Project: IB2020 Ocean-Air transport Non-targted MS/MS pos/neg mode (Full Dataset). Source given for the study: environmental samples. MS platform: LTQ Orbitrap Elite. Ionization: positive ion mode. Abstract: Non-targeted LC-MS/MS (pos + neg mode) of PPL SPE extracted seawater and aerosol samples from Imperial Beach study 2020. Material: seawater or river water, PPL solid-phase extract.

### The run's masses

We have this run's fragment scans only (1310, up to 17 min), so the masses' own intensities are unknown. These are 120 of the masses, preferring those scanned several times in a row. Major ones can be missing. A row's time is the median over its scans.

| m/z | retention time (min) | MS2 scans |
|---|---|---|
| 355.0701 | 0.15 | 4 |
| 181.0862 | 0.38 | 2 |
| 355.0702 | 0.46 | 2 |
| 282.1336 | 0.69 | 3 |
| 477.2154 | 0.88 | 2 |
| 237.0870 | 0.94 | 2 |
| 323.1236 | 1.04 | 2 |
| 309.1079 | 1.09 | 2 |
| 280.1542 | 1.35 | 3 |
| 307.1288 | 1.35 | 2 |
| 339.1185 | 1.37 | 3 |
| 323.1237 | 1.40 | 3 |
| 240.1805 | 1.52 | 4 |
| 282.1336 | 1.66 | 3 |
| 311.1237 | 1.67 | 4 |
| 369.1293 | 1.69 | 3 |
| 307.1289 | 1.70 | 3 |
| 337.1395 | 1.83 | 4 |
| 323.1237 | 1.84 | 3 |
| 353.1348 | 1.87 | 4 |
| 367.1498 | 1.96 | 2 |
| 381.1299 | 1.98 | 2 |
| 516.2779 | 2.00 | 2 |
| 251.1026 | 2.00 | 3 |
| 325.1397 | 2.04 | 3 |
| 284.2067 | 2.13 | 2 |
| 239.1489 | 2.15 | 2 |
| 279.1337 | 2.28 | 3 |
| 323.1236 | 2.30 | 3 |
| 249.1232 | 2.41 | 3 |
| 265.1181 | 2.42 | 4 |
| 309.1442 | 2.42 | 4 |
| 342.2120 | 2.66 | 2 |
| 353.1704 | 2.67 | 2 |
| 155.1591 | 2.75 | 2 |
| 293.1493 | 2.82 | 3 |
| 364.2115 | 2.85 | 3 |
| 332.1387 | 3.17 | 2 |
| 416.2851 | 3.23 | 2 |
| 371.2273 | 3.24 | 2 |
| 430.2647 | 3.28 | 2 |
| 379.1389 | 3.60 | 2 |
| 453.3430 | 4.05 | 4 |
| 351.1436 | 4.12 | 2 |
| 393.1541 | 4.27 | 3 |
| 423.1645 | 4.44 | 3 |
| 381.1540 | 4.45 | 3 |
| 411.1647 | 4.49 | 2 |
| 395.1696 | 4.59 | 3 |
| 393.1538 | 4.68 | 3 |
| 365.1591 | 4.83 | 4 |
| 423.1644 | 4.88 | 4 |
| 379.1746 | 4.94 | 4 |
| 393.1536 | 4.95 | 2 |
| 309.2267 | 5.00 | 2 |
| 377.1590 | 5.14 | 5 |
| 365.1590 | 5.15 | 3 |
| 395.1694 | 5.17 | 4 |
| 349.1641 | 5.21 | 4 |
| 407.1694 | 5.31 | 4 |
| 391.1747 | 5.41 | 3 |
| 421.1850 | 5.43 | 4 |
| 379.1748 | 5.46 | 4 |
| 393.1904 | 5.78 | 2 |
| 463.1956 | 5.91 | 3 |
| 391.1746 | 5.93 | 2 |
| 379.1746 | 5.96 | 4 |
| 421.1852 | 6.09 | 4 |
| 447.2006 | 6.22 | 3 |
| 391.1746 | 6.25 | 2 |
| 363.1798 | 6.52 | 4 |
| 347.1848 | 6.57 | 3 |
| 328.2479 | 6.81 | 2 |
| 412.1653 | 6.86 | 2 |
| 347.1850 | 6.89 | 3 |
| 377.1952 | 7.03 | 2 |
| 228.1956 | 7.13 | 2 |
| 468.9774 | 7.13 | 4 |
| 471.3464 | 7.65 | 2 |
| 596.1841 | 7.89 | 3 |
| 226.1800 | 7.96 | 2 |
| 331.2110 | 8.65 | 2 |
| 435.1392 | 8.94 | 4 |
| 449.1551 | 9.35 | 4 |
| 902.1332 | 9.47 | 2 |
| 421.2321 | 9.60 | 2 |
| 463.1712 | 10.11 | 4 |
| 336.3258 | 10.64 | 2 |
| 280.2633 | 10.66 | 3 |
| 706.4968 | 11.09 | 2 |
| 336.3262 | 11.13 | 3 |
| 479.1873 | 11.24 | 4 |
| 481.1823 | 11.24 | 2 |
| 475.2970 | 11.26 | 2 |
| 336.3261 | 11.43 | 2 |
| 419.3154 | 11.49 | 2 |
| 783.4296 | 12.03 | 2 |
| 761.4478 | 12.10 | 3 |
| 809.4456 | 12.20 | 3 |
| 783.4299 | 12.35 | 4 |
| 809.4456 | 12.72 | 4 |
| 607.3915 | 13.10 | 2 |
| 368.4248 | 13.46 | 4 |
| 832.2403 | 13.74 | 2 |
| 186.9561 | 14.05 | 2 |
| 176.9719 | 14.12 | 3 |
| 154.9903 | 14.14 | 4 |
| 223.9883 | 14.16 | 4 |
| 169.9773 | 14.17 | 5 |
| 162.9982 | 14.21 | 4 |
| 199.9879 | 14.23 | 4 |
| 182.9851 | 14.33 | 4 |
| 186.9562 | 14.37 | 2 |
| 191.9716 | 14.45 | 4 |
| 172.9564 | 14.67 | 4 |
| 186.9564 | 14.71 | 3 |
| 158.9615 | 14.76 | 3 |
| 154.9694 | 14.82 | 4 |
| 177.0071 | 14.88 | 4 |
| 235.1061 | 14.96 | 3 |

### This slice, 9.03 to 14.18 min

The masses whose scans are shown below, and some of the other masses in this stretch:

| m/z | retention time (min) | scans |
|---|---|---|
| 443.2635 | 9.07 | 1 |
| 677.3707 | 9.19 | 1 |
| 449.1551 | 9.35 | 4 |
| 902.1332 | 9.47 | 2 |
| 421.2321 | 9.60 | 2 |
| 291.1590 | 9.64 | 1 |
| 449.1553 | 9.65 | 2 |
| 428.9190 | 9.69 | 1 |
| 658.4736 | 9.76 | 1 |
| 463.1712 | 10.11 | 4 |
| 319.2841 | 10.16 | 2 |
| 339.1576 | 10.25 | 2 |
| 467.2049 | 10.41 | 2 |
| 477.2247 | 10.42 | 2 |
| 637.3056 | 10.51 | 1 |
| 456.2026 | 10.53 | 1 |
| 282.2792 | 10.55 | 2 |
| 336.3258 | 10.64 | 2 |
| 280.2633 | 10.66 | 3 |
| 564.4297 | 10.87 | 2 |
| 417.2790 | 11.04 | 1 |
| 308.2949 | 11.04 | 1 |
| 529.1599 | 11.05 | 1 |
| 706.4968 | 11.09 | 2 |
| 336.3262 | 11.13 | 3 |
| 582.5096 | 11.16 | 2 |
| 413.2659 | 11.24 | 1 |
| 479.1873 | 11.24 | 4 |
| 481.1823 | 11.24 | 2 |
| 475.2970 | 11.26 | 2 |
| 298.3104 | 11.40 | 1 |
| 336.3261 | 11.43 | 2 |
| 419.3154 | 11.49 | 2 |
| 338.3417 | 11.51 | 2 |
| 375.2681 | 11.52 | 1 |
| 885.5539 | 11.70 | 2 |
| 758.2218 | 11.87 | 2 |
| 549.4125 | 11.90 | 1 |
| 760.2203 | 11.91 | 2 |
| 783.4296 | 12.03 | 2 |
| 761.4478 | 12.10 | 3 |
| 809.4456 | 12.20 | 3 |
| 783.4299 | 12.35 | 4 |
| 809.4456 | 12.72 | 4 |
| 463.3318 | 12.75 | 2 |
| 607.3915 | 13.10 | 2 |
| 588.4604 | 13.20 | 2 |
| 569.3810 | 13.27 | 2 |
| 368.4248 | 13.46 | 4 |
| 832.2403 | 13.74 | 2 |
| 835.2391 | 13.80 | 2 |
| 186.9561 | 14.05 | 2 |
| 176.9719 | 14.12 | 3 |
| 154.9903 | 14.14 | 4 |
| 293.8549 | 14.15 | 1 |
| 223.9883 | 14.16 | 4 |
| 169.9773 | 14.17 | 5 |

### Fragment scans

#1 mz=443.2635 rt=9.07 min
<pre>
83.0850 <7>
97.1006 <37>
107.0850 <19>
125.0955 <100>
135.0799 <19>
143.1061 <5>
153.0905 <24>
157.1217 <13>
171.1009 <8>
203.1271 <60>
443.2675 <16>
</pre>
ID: Likely formula C23H38O8 ([M+H]+, ion C23H39O8+). Estimated probability 0.74.
Assigned peaks:
443.2675 precursor
203.1271 C10H19O4+
171.1009 C9H15O3+
157.1217 C9H17O2+
153.0905 C9H13O2+
143.1061 C8H15O2+
135.0799 C9H11O+
125.0955 C8H13O+
107.0850 C8H11+
97.1006 C7H13+
83.0850 C6H11+

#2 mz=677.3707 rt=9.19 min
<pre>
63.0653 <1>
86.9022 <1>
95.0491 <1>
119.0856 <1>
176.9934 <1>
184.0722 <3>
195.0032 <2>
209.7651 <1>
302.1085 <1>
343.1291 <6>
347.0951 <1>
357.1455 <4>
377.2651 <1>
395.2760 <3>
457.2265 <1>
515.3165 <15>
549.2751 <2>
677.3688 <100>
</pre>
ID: Best ion formula, uncertain: C31H58NaO14+.
Assigned peaks:
677.3688 precursor
515.3165 C25H48NaO9+
457.2265 C19H37O12+
395.2760 C21H40NaO5+
377.2651 C21H38NaO4+
347.0951 C14H19O10+
119.0856 C9H11+
95.0491 C6H7O+

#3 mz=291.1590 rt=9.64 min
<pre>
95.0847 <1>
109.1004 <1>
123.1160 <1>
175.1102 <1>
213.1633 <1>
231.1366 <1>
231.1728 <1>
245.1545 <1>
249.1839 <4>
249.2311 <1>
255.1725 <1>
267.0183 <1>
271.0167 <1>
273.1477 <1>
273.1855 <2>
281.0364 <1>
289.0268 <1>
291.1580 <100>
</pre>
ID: Best ion formula, uncertain: C17H23O4+.

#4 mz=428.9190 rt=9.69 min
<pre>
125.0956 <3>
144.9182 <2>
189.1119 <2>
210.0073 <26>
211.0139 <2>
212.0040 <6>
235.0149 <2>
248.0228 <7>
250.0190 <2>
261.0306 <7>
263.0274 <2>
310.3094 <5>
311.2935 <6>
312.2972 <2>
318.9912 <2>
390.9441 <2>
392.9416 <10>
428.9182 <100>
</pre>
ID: Losses from the precursor: HCl to 392.9416. Low-mass fragments fit 125.0956 C8H13O+.

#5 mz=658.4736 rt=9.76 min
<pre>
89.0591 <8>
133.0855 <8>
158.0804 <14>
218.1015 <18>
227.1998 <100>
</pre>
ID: [M+NH4]+ of C32H64O12; probably CCCCCCCCCCCC(=O)OCCOCCOCCOCCOCCOCCOCCOCCOCCOCCO or a near isomer. Estimated probability 0.74.
Assigned peaks:
227.1998 C14H27O2+
218.1015 C9H16NO5+
158.0804 C7H12NO3+
133.0855 C6H13O3+
89.0591 C4H9O2+

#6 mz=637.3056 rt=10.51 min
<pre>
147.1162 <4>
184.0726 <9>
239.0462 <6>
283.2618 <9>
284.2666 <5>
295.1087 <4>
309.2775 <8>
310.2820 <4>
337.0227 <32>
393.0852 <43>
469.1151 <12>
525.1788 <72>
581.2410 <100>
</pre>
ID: Tentatively CC(C)(C)c1ccc(OP2(=O)OCC3(CO2)COP(=O)(Oc2ccc(C(C)(C)C)cc2C(C)(C)C)OC3)c(C(C)(C)C)c1 (C33H50O8P2, [M+H]+). Estimated probability 0.64.
Chance of each structure for C33H50O8P2 [M+H]+:
CC(C)(C)c1ccc(OP2(=O)OCC3(CO2)COP(=O)(Oc2ccc(C(C)(C)C)cc2C(C)(C)C)OC3)c(C(C)(C)C)c1 (0.64)
something else (0.36)
Assigned peaks:
581.2410 C29H43O8P2+ (C4H8 lost)
525.1788 C25H35O8P2+
469.1151 C21H27O8P2+
393.0852 C15H23O8P2+
337.0227 C11H15O8P2+
309.2775 C20H37O2+
295.1087 C15H20O4P+
283.2618 C18H35O2+
239.0462 C11H12O4P+
147.1162 C11H15+

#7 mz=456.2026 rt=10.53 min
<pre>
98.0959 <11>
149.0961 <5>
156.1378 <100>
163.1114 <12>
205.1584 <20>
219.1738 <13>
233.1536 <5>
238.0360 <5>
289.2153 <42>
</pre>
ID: Best ion formula, uncertain: C26H34NO2S2+. A better scan would help confirm this. Estimated probability 0.73.
Assigned peaks:
289.2153 C19H29O2+
233.1536 C15H21O2+
219.1738 C15H23O+
205.1584 C14H21O+
163.1114 C11H15O+
156.1378 C9H18NO+
149.0961 C10H13O+
98.0959 C6H12N+

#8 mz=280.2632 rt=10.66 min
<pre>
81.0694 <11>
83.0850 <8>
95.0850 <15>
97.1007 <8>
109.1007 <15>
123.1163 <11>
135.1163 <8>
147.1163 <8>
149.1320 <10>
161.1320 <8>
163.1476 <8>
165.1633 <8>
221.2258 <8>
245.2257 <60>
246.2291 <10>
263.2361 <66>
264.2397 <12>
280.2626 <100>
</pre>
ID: A weak lead: FA 18:2 amide, C18H33NO, [M+H]+. Estimated probability 0.62.
Assigned peaks:
280.2626 precursor
263.2361 C18H31O+ (NH3 lost)
245.2257 C18H29+ (H2O + NH3 lost)
221.2258 C16H29+ (C2H5NO lost)
165.1633 C12H21+
163.1476 C12H19+
149.1320 C11H17+
147.1163 C11H15+
135.1163 C10H15+
123.1163 C9H15+
109.1007 C8H13+
97.1007 C7H13+
95.0850 C7H11+
83.0850 C6H11+
81.0694 C6H9+

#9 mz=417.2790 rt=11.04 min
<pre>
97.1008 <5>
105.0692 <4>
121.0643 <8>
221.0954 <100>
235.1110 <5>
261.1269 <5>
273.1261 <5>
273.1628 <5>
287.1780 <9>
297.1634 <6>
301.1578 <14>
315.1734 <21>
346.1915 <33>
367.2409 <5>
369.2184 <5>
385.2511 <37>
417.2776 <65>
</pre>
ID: Losses from the precursor: CH4O to 385.2511. Ranked ion formulas (unconfirmed): C29H37O2+ 0.83. Under C29H37O2+: peaks explained: 385.2511 C28H33O+, 367.2409 C28H31+, 315.1734 C23H23O+, 301.1578 C22H21O+, 287.1780 C22H23+, 273.1628 C21H21+, 273.1261 C20H17O+, 261.1269 C19H17O+, 235.1110 C17H15O+, 221.0954 C16H13O+, 121.0643 C8H9O+, 105.0692 C8H9+, 97.1008 C7H13+.

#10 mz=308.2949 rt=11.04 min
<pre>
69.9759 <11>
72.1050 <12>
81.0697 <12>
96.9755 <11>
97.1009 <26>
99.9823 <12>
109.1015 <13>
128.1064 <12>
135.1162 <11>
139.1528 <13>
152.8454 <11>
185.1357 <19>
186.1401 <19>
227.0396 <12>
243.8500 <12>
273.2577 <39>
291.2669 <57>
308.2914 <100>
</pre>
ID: A weak lead: FA 20:2 amide, C20H37NO, [M+H]+.

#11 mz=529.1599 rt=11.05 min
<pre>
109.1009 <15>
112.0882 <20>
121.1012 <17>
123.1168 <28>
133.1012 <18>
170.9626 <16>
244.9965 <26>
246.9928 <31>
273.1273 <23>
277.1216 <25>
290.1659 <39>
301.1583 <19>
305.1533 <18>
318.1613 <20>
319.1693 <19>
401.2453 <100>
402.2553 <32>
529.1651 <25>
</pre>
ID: Low-mass fragments fit 133.1012 C10H13+, 123.1168 C9H15+, 121.1012 C9H13+, 109.1009 C8H13+.

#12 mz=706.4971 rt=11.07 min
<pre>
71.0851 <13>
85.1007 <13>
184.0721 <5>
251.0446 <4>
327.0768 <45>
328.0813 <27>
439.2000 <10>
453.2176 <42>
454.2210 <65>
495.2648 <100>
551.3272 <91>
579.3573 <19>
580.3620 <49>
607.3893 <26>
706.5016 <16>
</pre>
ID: Low-mass fragments fit 85.1007 C6H13+, 71.0851 C5H11+.

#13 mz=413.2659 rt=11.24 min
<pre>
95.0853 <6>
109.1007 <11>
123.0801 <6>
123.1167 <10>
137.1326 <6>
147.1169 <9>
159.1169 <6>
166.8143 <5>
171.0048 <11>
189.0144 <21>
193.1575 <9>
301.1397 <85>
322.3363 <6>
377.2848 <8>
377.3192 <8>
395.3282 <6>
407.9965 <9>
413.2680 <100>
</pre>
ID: Tentatively Diisooctyl phthalate, CC(C)CCCCCOC(=O)c1ccccc1C(=O)OCCCCCC(C)C or a related isomer (C24H38O4, [M+Na]+). Estimated probability 0.55. Likely class: Benzene and substituted derivatives.
Assigned peaks:
413.2680 precursor
301.1397 C16H22NaO4+
193.1575 C13H21O+
189.0144 C8H6NaO4+
159.1169 C12H15+
147.1169 C11H15+
137.1326 C10H17+
123.1167 C9H15+
123.0801 C8H11O+
109.1007 C8H13+
95.0853 C7H11+

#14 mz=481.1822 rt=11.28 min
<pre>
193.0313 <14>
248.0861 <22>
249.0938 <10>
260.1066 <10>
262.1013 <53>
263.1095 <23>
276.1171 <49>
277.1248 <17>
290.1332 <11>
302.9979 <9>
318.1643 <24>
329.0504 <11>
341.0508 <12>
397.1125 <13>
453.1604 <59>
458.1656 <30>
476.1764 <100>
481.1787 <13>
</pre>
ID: Likely metal adduct ion. Estimated probability 0.51.

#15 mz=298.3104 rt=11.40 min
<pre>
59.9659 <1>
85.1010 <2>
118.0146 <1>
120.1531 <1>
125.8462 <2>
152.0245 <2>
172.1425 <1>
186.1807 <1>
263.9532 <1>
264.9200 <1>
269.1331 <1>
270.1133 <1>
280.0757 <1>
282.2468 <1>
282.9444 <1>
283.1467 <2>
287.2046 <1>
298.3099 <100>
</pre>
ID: Composition C19H40NO+; not identified further.

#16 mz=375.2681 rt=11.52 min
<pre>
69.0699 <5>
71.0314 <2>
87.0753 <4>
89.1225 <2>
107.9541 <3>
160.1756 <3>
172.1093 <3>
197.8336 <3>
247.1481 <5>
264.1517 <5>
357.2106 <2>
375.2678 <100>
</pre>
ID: Best ion formula, uncertain: C27H35O+. A better scan would help confirm this.

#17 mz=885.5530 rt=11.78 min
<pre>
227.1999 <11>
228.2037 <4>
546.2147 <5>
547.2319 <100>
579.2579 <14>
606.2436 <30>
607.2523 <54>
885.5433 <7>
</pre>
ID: Tentatively Pheophytin-b, C=Cc1c(C)c2cc3nc(c4c5[nH]c(cc6nc(cc1[nH]2)C(C=O)=C6CC)c(C)c5C(=O)C4C(=O)OC)C(CCC(=O)OCC=C(C)CCCC(C)CCCC(C)CCCC(C)C)C3C or a related isomer (C55H72N4O6, [M+H]+). Estimated probability 0.64.
Assigned peaks:
885.5433 precursor
607.2523 C35H35N4O6+
606.2436 C35H34N4O6+•
579.2579 C34H35N4O5+
547.2319 C33H31N4O4+
227.1999 C14H27O2+

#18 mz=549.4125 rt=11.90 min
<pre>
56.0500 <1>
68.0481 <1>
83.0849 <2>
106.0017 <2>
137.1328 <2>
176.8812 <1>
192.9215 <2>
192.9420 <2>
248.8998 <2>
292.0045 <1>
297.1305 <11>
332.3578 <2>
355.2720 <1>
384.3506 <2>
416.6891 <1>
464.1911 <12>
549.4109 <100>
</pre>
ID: Best ion formula, uncertain: C31H58NaO6+. A better scan would help confirm this.

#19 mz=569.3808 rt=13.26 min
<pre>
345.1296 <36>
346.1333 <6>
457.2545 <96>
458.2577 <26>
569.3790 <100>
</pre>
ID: Likely formula C33H54O6 ([M+Na]+, ion C33H54NaO6+). Estimated probability 0.99.
Chance of each structure for C33H54O6 [M+Na]+:
Tris(2-ethylhexyl)trimellitate, CCCCC(CC)COC(=O)c1ccc(C(=O)OCC(CC)CCCC)c(C(=O)OCC(CC)CCCC)c1 (0.19)
trioctyl benzene-1,2,4-tricarboxylate, CCCCCCCCOC(=O)c1ccc(C(=O)OCCCCCCCC)c(C(=O)OCCCCCCCC)c1 (0.17)
trioctan-2-yl benzene-1,2,4-tricarboxylate, CCCCCCC(C)OC(=O)c1ccc(C(=O)OC(C)CCCCCC)c(C(=O)OC(C)CCCCCC)c1 (0.08)
tris(6-methylheptyl) benzene-1,2,4-tricarboxylate, CC(C)CCCCCOC(=O)c1ccc(C(=O)OCCCCCC(C)C)c(C(=O)OCCCCCC(C)C)c1 (0.07)
something else (0.49)
Assigned peaks:
569.3790 precursor
457.2545 C25H38NaO6+
345.1296 C17H22NaO6+

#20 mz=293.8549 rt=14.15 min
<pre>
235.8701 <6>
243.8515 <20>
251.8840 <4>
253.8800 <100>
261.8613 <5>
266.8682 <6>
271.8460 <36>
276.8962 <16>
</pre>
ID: Likely inorganic or metal-containing ion. Estimated probability 0.80.

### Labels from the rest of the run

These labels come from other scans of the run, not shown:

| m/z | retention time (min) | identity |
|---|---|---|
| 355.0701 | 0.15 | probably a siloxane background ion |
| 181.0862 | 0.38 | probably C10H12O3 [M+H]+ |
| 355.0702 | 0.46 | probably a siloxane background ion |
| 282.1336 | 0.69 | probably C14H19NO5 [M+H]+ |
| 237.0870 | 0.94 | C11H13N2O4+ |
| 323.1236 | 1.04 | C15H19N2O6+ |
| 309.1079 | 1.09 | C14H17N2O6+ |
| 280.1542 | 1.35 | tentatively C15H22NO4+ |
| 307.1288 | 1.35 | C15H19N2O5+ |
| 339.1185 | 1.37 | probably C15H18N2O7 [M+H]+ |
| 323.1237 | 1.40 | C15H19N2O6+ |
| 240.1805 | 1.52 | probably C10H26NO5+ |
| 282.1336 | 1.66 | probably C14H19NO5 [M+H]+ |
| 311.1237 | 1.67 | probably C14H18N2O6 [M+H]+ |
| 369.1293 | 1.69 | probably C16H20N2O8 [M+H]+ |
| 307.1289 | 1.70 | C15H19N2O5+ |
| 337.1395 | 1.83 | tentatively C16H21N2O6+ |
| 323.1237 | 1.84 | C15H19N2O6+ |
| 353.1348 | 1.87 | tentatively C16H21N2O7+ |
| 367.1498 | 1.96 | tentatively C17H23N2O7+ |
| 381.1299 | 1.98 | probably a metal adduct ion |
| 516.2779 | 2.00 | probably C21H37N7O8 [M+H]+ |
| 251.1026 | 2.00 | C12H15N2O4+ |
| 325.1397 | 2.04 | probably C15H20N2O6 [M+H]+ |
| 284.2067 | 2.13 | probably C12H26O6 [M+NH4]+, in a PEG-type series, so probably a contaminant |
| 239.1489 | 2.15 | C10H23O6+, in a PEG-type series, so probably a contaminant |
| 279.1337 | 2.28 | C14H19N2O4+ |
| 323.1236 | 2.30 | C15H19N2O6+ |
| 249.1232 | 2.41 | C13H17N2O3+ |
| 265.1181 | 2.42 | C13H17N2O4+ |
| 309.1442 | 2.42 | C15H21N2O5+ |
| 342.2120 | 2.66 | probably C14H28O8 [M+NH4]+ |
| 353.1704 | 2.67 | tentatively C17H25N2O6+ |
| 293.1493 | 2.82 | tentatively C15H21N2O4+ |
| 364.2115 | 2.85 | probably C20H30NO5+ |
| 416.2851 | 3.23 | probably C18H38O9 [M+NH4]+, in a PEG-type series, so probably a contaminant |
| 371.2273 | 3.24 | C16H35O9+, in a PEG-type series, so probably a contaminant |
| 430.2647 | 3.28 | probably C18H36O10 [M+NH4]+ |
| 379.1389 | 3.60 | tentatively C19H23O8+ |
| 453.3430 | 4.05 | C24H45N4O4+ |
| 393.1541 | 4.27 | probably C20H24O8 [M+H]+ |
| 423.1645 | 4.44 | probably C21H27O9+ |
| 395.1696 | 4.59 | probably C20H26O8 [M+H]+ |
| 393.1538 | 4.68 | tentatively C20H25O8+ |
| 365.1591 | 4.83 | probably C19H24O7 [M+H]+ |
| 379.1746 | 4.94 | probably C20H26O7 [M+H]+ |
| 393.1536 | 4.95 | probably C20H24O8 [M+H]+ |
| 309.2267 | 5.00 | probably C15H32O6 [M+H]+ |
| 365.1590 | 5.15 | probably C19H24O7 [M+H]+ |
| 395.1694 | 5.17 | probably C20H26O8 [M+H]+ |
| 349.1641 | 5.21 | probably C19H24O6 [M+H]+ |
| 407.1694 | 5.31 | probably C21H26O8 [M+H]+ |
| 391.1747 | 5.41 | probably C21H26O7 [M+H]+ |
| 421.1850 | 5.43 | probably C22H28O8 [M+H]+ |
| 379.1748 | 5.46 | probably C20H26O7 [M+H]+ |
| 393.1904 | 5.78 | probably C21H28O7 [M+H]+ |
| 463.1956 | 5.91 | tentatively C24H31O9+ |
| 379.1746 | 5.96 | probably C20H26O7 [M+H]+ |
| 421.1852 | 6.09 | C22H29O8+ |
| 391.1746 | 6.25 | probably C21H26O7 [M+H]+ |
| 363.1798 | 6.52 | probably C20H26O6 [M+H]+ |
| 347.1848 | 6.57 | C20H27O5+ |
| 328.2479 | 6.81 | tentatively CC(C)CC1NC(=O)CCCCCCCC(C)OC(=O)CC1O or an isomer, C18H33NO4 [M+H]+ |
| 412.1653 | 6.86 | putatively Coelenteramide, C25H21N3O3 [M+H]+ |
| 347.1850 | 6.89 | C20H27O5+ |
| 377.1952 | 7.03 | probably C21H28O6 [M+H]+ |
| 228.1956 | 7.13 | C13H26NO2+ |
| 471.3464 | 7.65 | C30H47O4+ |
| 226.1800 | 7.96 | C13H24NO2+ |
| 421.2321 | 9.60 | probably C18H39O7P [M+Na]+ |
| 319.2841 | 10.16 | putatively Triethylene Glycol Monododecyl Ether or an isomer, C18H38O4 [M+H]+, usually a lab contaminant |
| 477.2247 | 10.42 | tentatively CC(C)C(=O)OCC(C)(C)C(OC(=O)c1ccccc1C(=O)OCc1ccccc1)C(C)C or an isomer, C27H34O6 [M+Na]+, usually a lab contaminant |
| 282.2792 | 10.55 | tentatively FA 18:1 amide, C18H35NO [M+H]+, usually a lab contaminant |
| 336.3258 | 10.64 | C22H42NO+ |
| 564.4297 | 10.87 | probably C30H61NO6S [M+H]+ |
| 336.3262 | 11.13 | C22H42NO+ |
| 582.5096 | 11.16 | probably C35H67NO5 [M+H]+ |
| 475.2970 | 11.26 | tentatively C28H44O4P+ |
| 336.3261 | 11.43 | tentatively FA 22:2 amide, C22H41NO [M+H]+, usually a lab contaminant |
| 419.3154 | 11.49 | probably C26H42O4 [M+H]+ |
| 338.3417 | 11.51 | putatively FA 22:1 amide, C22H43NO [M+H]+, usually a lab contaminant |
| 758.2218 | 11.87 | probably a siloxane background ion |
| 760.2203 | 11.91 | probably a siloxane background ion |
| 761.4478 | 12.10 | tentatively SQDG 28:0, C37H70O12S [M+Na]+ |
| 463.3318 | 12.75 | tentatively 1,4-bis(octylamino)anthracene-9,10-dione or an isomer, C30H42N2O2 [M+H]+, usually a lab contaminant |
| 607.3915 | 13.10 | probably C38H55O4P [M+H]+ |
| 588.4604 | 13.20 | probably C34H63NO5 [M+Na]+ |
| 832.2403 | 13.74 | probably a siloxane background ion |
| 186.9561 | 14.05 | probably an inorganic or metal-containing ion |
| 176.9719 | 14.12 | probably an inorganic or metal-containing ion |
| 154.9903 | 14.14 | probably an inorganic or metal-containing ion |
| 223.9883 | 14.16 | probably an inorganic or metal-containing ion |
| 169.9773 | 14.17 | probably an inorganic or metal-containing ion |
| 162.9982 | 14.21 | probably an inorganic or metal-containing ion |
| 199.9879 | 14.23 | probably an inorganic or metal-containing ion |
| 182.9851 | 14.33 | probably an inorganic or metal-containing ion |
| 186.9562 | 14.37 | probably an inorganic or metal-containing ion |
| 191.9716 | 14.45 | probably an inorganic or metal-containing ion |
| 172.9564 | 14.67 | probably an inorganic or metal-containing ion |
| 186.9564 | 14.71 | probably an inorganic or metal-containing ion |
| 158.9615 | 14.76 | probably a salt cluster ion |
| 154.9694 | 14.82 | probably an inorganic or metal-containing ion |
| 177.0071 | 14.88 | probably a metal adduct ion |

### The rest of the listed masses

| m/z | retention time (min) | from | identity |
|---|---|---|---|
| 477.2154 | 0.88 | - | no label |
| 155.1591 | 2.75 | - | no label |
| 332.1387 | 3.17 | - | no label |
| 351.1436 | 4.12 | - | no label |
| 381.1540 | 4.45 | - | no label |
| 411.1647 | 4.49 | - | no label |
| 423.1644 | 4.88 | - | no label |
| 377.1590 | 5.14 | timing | probably [M+H-H2O]+ of the molecule that gives 395.1694 (C20H26O8) |
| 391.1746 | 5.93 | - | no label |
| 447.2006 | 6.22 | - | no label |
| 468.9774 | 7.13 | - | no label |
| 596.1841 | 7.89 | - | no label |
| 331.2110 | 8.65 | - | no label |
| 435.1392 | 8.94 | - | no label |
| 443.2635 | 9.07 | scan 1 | probably C23H38O8 [M+H]+ |
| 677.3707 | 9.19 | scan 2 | tentatively C31H58NaO14+ |
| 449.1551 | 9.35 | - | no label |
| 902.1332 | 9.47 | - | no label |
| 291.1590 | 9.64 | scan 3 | tentatively C17H23O4+ |
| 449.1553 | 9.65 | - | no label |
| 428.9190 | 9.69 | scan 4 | no label |
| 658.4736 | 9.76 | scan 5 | likely CCCCCCCCCCCC(=O)OCCOCCOCCOCCOCCOCCOCCOCCOCCOCCO or an isomer, C32H64O12 [M+NH4]+, usually a lab contaminant |
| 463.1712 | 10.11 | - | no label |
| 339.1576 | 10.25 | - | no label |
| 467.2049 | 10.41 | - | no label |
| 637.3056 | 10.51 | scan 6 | tentatively CC(C)(C)c1ccc(OP2(=O)OCC3(CO2)COP(=O)(Oc2ccc(C(C)(C)C)cc2C(C)(C)C)OC3)c(C(C)(C)C)c1, C33H50O8P2 [M+H]+, usually a lab contaminant |
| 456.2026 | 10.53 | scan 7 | tentatively C26H34NO2S2+ |
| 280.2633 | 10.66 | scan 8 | tentatively FA 18:2 amide, C18H33NO [M+H]+ |
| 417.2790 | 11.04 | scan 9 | no label |
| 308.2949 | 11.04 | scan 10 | tentatively FA 20:2 amide, C20H37NO [M+H]+ |
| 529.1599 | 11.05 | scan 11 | no label |
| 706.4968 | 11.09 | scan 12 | no label |
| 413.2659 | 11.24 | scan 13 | tentatively Diisooctyl phthalate or an isomer, C24H38O4 [M+Na]+, usually a lab contaminant |
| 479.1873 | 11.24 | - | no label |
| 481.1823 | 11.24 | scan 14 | probably a metal adduct ion |
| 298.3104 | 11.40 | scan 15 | probably C19H40NO+ |
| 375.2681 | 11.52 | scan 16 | tentatively C27H35O+ |
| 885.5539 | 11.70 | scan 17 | tentatively Pheophytin-b or an isomer, C55H72N4O6 [M+H]+ |
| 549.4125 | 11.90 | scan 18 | tentatively C31H58NaO6+ |
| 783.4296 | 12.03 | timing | probably [M+2Na-H]+ of the molecule that gives 761.4478 (tentatively SQDG 28:0) |
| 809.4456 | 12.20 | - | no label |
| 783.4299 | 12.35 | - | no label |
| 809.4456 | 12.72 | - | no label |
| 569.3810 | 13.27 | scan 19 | probably C33H54O6 [M+Na]+ |
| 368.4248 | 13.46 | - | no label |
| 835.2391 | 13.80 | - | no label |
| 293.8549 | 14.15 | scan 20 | probably an inorganic or metal-containing ion |
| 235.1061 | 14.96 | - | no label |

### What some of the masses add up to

- At 5.17 min, 2 masses probably come from one molecule, C20H26O8: 395.1694 [M+H]+ and 377.1590 [M+H-H2O]+.
- At 12.10 min, 2 masses probably come from one molecule, tentatively SQDG 28:0 (C37H70O12S): 761.4478 [M+Na]+ and 783.4296 [M+2Na-H]+.